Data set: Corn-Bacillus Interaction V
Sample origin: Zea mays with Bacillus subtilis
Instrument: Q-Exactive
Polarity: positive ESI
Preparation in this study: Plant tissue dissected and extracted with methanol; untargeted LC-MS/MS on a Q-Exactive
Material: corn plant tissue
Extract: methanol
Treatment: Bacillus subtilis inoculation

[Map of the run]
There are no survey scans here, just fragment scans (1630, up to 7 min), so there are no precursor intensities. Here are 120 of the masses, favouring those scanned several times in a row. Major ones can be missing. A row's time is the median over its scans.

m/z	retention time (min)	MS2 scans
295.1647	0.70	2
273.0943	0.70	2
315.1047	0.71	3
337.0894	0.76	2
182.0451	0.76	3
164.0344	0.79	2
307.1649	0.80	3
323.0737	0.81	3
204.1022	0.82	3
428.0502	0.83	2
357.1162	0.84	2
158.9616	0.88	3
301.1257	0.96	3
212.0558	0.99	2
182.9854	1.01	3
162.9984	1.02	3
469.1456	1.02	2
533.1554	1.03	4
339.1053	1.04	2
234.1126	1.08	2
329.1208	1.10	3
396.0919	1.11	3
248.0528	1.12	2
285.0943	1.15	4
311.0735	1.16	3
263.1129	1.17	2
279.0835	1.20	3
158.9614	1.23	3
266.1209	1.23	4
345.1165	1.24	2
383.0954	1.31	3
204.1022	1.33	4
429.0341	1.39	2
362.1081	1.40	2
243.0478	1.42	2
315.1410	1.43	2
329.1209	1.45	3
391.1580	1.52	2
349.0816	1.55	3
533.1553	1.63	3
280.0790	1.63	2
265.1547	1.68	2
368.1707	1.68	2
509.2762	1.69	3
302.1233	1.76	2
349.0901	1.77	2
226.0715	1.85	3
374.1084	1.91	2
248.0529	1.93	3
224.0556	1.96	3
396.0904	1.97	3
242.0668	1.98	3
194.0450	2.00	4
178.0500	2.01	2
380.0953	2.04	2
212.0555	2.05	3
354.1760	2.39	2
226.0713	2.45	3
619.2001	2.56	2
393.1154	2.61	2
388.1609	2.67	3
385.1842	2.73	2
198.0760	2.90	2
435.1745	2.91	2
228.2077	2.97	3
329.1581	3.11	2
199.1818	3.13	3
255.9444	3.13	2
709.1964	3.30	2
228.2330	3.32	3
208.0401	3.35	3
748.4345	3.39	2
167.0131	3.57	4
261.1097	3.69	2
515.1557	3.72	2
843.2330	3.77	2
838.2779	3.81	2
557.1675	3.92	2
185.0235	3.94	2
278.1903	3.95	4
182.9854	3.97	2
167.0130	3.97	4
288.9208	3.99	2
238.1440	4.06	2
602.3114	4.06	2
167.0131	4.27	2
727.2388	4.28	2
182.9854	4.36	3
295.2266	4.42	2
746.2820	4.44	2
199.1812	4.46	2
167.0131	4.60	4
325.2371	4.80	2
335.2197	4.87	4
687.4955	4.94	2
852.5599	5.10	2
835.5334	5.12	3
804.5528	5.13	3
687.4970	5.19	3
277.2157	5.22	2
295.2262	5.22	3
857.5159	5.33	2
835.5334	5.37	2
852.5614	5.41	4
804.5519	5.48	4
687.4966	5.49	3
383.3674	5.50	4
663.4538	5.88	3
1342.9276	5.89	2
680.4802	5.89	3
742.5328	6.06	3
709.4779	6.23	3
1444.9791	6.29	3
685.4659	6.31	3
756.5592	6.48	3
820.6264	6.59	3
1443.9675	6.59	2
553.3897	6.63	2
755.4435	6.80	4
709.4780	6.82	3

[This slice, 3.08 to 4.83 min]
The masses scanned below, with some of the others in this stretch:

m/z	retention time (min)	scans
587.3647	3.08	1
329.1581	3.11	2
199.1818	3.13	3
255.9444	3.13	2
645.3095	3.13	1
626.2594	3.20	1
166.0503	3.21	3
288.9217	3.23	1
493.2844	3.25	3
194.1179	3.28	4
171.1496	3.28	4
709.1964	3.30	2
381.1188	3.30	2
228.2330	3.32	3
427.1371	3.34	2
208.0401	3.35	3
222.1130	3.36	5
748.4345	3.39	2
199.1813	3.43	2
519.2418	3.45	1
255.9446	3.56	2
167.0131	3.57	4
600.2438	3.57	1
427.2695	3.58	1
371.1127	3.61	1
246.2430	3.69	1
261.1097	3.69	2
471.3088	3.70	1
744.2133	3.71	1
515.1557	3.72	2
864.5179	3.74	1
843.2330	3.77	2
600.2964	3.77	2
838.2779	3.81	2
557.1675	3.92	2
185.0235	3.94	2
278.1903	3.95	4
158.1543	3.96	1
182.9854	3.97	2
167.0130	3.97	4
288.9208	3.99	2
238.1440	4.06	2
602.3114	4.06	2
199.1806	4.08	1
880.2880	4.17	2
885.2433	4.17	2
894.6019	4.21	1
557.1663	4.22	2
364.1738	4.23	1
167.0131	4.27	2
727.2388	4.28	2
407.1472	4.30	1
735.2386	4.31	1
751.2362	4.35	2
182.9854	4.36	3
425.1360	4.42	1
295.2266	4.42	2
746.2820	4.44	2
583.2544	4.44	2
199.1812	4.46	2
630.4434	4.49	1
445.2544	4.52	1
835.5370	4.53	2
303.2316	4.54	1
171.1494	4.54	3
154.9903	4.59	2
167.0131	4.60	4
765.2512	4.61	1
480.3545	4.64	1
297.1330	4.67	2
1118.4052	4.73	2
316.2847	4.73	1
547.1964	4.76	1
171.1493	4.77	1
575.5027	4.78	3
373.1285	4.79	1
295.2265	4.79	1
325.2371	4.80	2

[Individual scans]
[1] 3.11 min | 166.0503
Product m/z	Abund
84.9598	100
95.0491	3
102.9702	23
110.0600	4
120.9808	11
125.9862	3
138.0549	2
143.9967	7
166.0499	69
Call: Probably not a sample metabolite as such: calcium adduct ion, CaC2H12N3O3+. (p = 0.59)

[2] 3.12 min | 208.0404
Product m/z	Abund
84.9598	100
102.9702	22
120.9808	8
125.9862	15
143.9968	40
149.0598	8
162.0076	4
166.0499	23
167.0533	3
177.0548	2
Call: Probably not a sample metabolite as such: calcium adduct ion, CaC7H10N3O2+. A better scan would help confirm this. (p = 0.72)

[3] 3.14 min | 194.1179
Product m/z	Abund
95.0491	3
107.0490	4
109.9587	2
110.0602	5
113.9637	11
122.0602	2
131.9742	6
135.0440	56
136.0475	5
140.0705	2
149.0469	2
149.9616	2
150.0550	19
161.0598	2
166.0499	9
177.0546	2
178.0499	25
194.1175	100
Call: C11H16NO2+; most likely C11H15NO2 as [M+H]+. No structure assigned. (p = 0.73).
Assigned peaks: 95.0491 C6H7O+ | 107.0490 C7H7O+ | 110.0602 C6H8NO+ | 122.0602 C7H8NO+ | 135.0440 C8H7O2+ | 150.0550 C8H8NO2+ | 194.1175 C11H16NO2+ precursor

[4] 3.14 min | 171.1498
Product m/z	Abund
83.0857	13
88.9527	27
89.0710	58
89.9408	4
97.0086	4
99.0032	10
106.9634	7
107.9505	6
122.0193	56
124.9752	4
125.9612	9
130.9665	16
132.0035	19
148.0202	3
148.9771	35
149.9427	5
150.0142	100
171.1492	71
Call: Tentative composition C9H19N2O+. The call may need more than this one scan. Much of the strong signal is not assigned to this ion.

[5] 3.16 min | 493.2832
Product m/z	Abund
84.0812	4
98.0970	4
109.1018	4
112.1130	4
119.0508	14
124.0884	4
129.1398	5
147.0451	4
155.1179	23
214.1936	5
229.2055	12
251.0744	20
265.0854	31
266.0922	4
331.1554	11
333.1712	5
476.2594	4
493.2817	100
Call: [M+H]+ of C28H36N4O4; a weak lead is O=C1C2c3cc(ccc3OC2c2ccc(O)cc2)C2CC(O)=NCCCN1CCCCNCCCN2 or something close to it. (p = 0.51).
Chance of each structure for C28H36N4O4 [M+H]+: O=C1C2c3cc(ccc3OC2c2ccc(O)cc2)C2CC(O)=NCCCN1CCCCNCCCN2, p=0.37 | O=C1CC2NCCCCNCCCN(CCCN1)C(=O)C1c3cc2ccc3OC1c1ccc(O)cc1, p=0.08 | O=C1CC2NCCCNCCCCN(CCCN1)C(=O)C=Cc1ccc(O)c(c1)Oc1ccc2cc1, p=0.08 | O=C1CC2NCCCNCCCCN(CCCN1)C(=O)C1c3c(cccc32)OC1c1ccc(O)cc1, p=0.06 | other, p=0.41
Assigned peaks: 84.0812 C5H10N+ | 98.0970 C6H12N+ | 109.1018 C8H13+ | 112.1130 C7H14N+ | 155.1179 C8H15N2O+ | 265.0854 C17H13O3+ | 266.0922 C15H12N3O2+ | 331.1554 C20H19N4O+ | 333.1712 C20H21N4O+ | 493.2817 C28H37N4O4+ precursor

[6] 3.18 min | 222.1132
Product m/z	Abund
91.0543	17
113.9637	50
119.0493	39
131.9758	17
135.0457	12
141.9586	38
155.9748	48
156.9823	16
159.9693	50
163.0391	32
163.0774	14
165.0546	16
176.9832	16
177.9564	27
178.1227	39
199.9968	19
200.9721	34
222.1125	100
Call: Tentative composition C12H16NO3+. Much of the strong signal is not assigned to this ion.

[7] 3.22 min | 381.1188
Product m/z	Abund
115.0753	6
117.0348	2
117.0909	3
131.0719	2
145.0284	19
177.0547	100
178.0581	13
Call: Composition C18H21O9+; not identified further. (p = 0.96).
Assigned peaks: 115.0753 C6H11O2+ | 145.0284 C9H5O2+ | 177.0547 C10H9O3+

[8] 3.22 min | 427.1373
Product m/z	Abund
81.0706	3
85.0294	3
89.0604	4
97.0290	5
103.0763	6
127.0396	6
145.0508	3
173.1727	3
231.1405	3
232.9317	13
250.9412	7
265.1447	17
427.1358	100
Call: By mass alone: 127.0396 C6H7O3+, 103.0763 C5H11O2+, 97.0290 C5H5O2+, 89.0604 C4H9O2+, 85.0294 C4H5O2+, 81.0706 C6H9+. Formula: undetermined. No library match.

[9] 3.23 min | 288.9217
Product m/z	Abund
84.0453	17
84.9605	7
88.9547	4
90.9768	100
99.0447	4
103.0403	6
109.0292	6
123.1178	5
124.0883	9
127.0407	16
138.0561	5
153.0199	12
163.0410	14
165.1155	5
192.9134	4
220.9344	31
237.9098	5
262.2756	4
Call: Likely inorganic or metal-containing ion. A better scan would help confirm this. (p = 0.78)

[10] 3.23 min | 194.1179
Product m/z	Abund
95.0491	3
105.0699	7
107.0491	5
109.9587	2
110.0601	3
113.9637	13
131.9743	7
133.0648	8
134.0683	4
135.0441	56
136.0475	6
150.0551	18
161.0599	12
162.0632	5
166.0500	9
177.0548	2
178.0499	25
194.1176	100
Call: C11H16NO2+; most likely C11H15NO2 as [M+H]+. No structure assigned. (p = 0.72).
Assigned peaks: 95.0491 C6H7O+ | 105.0699 C8H9+ | 107.0491 C7H7O+ | 110.0601 C6H8NO+ | 133.0648 C9H9O+ | 135.0441 C8H7O2+ | 150.0551 C8H8NO2+ | 194.1176 C11H16NO2+ precursor

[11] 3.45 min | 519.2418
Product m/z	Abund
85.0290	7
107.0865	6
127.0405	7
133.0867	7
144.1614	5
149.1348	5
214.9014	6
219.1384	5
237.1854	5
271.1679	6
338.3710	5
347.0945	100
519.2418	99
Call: Tentative composition C22H40NaO12+. (p = 0.89).
Chance of each structure for C22H40O12 [M+Na]+: CCCCCCCCCC(=O)OC1(C2(CO)OC(CO)C(O)C2O)OC(CO)C(O)C(O)C1O, p=0.16 | CCCCCCCCCC(=O)OC1OC(COC2OC(CO)C(O)C(O)C2O)C(O)C(O)C1O, p=0.14 | CCCCCCCCCC(=O)OC1C(O)C(CO)OC(OC2OC(CO)C(O)C(O)C2O)C1O, p=0.10 | CCCCCCCCCC(=O)OCC1OC(OC2C(CO)OC(O)C(O)C2O)C(O)C(O)C1O, p=0.09 | CCCCCCCCCC(=O)OC1OC(CO)C(O)C(OC2OC(CO)C(O)C(O)C2O)C1O (in silico), p=0.03 | other, p=0.48
Assigned peaks: 85.0290 C4H5O2+ | 107.0865 C8H11+ | 133.0867 C6H13O3+ | 219.1384 C14H19O2+ | 237.1854 C15H25O2+ | 347.0945 C12H20NaO10+ | 519.2418 C22H40NaO12+ precursor

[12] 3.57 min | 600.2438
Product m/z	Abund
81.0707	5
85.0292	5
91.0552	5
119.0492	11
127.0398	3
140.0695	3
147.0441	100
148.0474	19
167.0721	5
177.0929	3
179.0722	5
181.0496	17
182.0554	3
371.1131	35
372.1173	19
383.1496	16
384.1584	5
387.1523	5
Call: Tentative composition C31H38NO11+. Another ion of the same compound would help confirm this. (p = 0.67).
Assigned peaks: 81.0707 C6H9+ | 85.0292 C4H5O2+ | 91.0552 C7H7+ | 119.0492 C8H7O+ | 147.0441 C9H7O2+ | 181.0496 C9H9O4+ | 371.1131 C20H19O7+ | 383.1496 C22H23O6+

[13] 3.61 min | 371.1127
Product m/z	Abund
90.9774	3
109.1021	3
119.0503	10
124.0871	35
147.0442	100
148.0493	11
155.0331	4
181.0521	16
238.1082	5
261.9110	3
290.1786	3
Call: Formula: undetermined. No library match.

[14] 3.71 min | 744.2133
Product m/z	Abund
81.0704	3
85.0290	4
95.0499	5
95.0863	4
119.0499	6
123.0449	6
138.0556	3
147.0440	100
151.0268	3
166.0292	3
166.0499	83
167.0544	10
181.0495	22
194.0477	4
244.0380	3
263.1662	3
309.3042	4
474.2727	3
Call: By mass alone: 123.0449 C7H7O2+, 95.0499 C6H7O+. Formula: undetermined. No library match.

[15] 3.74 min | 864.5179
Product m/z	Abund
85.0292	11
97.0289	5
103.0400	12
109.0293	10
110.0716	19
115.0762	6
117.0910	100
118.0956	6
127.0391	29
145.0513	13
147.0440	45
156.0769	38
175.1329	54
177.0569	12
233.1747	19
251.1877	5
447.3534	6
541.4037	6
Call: By mass alone: 115.0762 C6H11O2+, 109.0293 C6H5O2+, 103.0400 C4H7O3+, 85.0292 C4H5O2+. Formula: undetermined. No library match.

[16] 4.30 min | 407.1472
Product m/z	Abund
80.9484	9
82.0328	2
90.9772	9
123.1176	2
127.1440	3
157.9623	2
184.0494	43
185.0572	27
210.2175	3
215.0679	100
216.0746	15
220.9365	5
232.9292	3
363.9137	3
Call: Candidate ion formulas, none certain: C22H24NaO6+, score 0.31. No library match.

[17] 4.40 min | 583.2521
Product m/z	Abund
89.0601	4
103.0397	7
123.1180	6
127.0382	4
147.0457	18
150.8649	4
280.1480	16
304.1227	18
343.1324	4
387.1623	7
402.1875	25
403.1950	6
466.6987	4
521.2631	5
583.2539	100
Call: Tentative composition C30H40NaO10+. (p = 0.86).
Assigned peaks: 89.0601 C4H9O2+ | 103.0397 C4H7O3+ | 127.0382 C6H7O3+ | 343.1324 C21H20NaO3+ | 387.1623 C16H28NaO9+ | 583.2539 C30H40NaO10+ precursor

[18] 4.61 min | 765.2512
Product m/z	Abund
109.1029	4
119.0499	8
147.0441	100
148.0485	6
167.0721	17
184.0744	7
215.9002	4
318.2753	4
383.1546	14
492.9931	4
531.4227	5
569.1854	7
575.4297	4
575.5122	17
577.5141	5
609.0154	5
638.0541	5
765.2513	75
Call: Tentative composition C41H42NaO13+. Another ion of the same compound would help confirm this. (p = 0.80).
Assigned peaks: 119.0499 C8H7O+ | 147.0441 C9H7O2+ | 765.2513 C41H42NaO13+ precursor

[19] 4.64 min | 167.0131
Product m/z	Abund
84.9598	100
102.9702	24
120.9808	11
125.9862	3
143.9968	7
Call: Likely inorganic or metal-containing ion. (p = 0.80)

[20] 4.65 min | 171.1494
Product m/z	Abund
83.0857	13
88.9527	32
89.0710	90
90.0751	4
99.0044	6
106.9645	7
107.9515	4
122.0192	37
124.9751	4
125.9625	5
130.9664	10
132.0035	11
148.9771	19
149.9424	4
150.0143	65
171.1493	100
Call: Tentative composition C9H19N2O+. The call may need more than this one scan.

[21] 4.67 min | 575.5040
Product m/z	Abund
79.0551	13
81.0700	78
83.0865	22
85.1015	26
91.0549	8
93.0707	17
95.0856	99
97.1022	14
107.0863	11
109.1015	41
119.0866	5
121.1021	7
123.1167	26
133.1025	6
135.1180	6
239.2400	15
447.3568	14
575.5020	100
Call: Tentative composition C37H67O4+. The call may need more than this one scan. (p = 0.67).
Assigned peaks: 79.0551 C6H7+ | 81.0700 C6H9+ | 83.0865 C6H11+ | 85.1015 C6H13+ | 91.0549 C7H7+ | 93.0707 C7H9+ | 95.0856 C7H11+ | 97.1022 C7H13+ | 107.0863 C8H11+ | 109.1015 C8H13+ | 119.0866 C9H11+ | 121.1021 C9H13+ | 123.1167 C9H15+ | 575.5020 C37H67O4+ precursor

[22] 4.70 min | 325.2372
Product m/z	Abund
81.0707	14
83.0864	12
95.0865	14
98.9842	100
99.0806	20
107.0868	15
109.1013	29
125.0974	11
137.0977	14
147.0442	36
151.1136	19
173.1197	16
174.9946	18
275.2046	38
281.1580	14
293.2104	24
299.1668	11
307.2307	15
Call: Composition C19H33O4+; not identified further. A better scan would help confirm this. Much of the strong signal is not assigned to this ion.

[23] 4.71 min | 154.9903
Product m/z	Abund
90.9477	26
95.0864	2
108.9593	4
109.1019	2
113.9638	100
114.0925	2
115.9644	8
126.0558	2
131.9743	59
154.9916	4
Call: Likely inorganic or metal-containing ion. (p = 0.80)

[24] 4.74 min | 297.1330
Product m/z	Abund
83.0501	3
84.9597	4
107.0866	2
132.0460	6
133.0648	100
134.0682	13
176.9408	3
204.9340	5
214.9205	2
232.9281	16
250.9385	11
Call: C15H21O6+; most likely C15H20O6 as [M+H]+. No structure assigned. (p = 0.87).
Assigned peaks: 133.0648 C9H9O+

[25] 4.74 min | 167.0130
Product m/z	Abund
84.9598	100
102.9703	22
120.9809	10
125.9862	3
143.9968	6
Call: Likely inorganic or metal-containing ion. (p = 0.80)

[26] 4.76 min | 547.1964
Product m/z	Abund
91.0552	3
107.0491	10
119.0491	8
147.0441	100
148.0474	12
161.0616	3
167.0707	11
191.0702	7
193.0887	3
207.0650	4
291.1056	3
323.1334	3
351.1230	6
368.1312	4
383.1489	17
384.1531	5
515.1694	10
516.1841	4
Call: C31H31O9+; most likely C31H30O9 as [M+H]+. No structure assigned. (p = 0.73).
Assigned peaks: 107.0491 C7H7O+ | 119.0491 C8H7O+ | 147.0441 C9H7O2+ | 167.0707 C9H11O3+ | 191.0702 C11H11O3+ | 351.1230 C21H19O5+ | 383.1489 C22H23O6+ | 515.1694 C30H27O8+

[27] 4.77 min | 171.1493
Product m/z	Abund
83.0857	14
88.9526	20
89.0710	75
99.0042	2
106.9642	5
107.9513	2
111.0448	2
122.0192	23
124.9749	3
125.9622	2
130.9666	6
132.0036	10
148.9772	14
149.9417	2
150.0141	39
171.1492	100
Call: Tentative composition C9H19N2O+. A better scan would help confirm this.

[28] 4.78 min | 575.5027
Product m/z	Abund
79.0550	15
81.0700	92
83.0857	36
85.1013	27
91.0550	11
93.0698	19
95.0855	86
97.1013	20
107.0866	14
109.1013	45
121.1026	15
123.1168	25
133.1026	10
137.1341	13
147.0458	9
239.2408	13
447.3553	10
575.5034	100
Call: Tentative composition C37H67O4+. The call may need more than this one scan. (p = 0.55).
Assigned peaks: 79.0550 C6H7+ | 81.0700 C6H9+ | 83.0857 C6H11+ | 85.1013 C6H13+ | 91.0550 C7H7+ | 93.0698 C7H9+ | 95.0855 C7H11+ | 97.1013 C7H13+ | 109.1013 C8H13+ | 123.1168 C9H15+ | 575.5034 C37H67O4+ precursor

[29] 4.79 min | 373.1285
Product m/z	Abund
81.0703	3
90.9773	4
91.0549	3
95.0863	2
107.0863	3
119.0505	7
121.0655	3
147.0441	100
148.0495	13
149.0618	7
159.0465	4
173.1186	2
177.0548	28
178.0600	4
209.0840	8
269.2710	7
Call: C20H21O7+; most likely C20H20O7 as [M+H]+. No structure assigned. (p = 0.88).
Assigned peaks: 147.0441 C9H7O2+ | 177.0548 C10H9O3+

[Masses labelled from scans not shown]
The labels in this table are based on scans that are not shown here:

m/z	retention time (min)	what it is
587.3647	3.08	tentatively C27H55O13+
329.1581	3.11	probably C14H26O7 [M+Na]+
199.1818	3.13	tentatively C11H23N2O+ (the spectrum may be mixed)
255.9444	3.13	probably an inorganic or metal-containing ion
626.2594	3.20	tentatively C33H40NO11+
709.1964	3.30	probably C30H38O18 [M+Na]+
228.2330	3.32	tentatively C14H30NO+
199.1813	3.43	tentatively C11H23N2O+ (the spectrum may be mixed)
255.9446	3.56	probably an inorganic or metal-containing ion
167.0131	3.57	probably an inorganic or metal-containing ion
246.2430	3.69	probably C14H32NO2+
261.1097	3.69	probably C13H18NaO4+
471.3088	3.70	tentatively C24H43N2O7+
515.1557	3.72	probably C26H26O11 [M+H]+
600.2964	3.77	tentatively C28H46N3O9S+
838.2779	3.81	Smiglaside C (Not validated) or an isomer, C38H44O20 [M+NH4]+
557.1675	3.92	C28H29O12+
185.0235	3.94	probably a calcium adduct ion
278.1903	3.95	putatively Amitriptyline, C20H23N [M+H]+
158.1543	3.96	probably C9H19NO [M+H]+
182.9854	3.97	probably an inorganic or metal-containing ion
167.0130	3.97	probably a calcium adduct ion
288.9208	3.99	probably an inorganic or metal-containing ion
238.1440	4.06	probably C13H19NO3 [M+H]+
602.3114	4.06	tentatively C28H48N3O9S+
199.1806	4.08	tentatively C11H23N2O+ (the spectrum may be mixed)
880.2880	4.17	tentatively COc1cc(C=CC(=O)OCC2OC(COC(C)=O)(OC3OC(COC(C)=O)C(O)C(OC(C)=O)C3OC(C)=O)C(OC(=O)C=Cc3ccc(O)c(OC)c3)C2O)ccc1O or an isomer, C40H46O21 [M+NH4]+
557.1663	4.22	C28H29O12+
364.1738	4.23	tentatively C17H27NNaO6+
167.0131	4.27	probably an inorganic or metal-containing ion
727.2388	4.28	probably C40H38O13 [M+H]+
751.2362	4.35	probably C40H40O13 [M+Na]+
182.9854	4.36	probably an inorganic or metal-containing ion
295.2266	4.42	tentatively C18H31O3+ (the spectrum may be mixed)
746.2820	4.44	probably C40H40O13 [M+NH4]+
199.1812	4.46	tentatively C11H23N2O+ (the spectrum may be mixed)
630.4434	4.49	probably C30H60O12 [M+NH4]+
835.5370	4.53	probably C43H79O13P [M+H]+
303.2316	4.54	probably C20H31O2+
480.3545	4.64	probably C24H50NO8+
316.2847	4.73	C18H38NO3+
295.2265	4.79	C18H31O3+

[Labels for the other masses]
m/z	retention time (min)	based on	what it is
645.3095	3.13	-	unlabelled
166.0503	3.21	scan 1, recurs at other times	probably a calcium adduct ion (perhaps background, or a peak's tail)
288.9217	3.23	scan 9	probably an inorganic or metal-containing ion
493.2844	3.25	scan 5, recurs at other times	tentatively O=C1C2c3cc(ccc3OC2c2ccc(O)cc2)C2CC(O)=NCCCN1CCCCNCCCN2 or an isomer, C28H36N4O4 [M+H]+ (perhaps background, or a peak's tail)
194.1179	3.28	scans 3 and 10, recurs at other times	probably C11H15NO2 [M+H]+ (perhaps background, or a peak's tail)
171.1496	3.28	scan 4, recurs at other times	tentatively C9H19N2O+ (the spectrum may be mixed) (perhaps background, or a peak's tail)
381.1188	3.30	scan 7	C18H21O9+
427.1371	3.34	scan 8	unlabelled
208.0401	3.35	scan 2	probably a calcium adduct ion
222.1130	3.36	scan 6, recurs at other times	tentatively C12H16NO3+ (the spectrum may be mixed) (perhaps background, or a peak's tail)
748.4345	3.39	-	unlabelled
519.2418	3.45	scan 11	tentatively C22H40NaO12+
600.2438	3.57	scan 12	tentatively C31H38NO11+
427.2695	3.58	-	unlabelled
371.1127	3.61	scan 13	unlabelled
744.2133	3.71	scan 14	unlabelled
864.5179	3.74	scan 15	unlabelled
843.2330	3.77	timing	probably [M+Na]+ of the molecule that gives 838.2779 (Smiglaside C (Not validated) or an isomer)
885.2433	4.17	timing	probably [M+Na]+ of the molecule that gives 880.2880 (C40H46O21)
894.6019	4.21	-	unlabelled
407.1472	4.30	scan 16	unlabelled
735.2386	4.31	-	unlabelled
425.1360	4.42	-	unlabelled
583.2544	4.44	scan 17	tentatively C30H40NaO10+
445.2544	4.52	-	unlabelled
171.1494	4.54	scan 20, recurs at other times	tentatively C9H19N2O+ (perhaps background, or a peak's tail)
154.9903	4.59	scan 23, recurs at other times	probably an inorganic or metal-containing ion (perhaps background, or a peak's tail)
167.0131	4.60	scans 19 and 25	probably an inorganic or metal-containing ion
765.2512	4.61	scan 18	tentatively C41H42NaO13+
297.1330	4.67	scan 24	probably C15H20O6 [M+H]+
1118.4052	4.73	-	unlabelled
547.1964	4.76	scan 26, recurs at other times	probably C31H30O9 [M+H]+ (perhaps background, or a peak's tail)
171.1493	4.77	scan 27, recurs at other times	tentatively C9H19N2O+ (perhaps background, or a peak's tail)
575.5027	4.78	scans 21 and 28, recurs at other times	tentatively C37H67O4+ (perhaps background, or a peak's tail)
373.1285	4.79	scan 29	probably C20H20O7 [M+H]+
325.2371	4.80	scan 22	probably C19H33O4+ (the spectrum may be mixed)

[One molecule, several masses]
- At 3.81 min, 2 masses probably come from one molecule, Smiglaside C (Not validated) or an isomer (C38H44O20): 838.2779 [M+NH4]+ and 843.2330 [M+Na]+.
- At 4.17 min, 2 masses probably come from one molecule, tentatively COc1cc(C=CC(=O)OCC2OC(COC(C)=O)(OC3OC(COC(C)=O)C(O)C(OC(C)=O)C3OC(C)=O)C(OC(=O)C=Cc3ccc(O)c(OC)c3)C2O)ccc1O or an isomer (C40H46O21): 880.2880 [M+NH4]+ and 885.2433 [M+Na]+.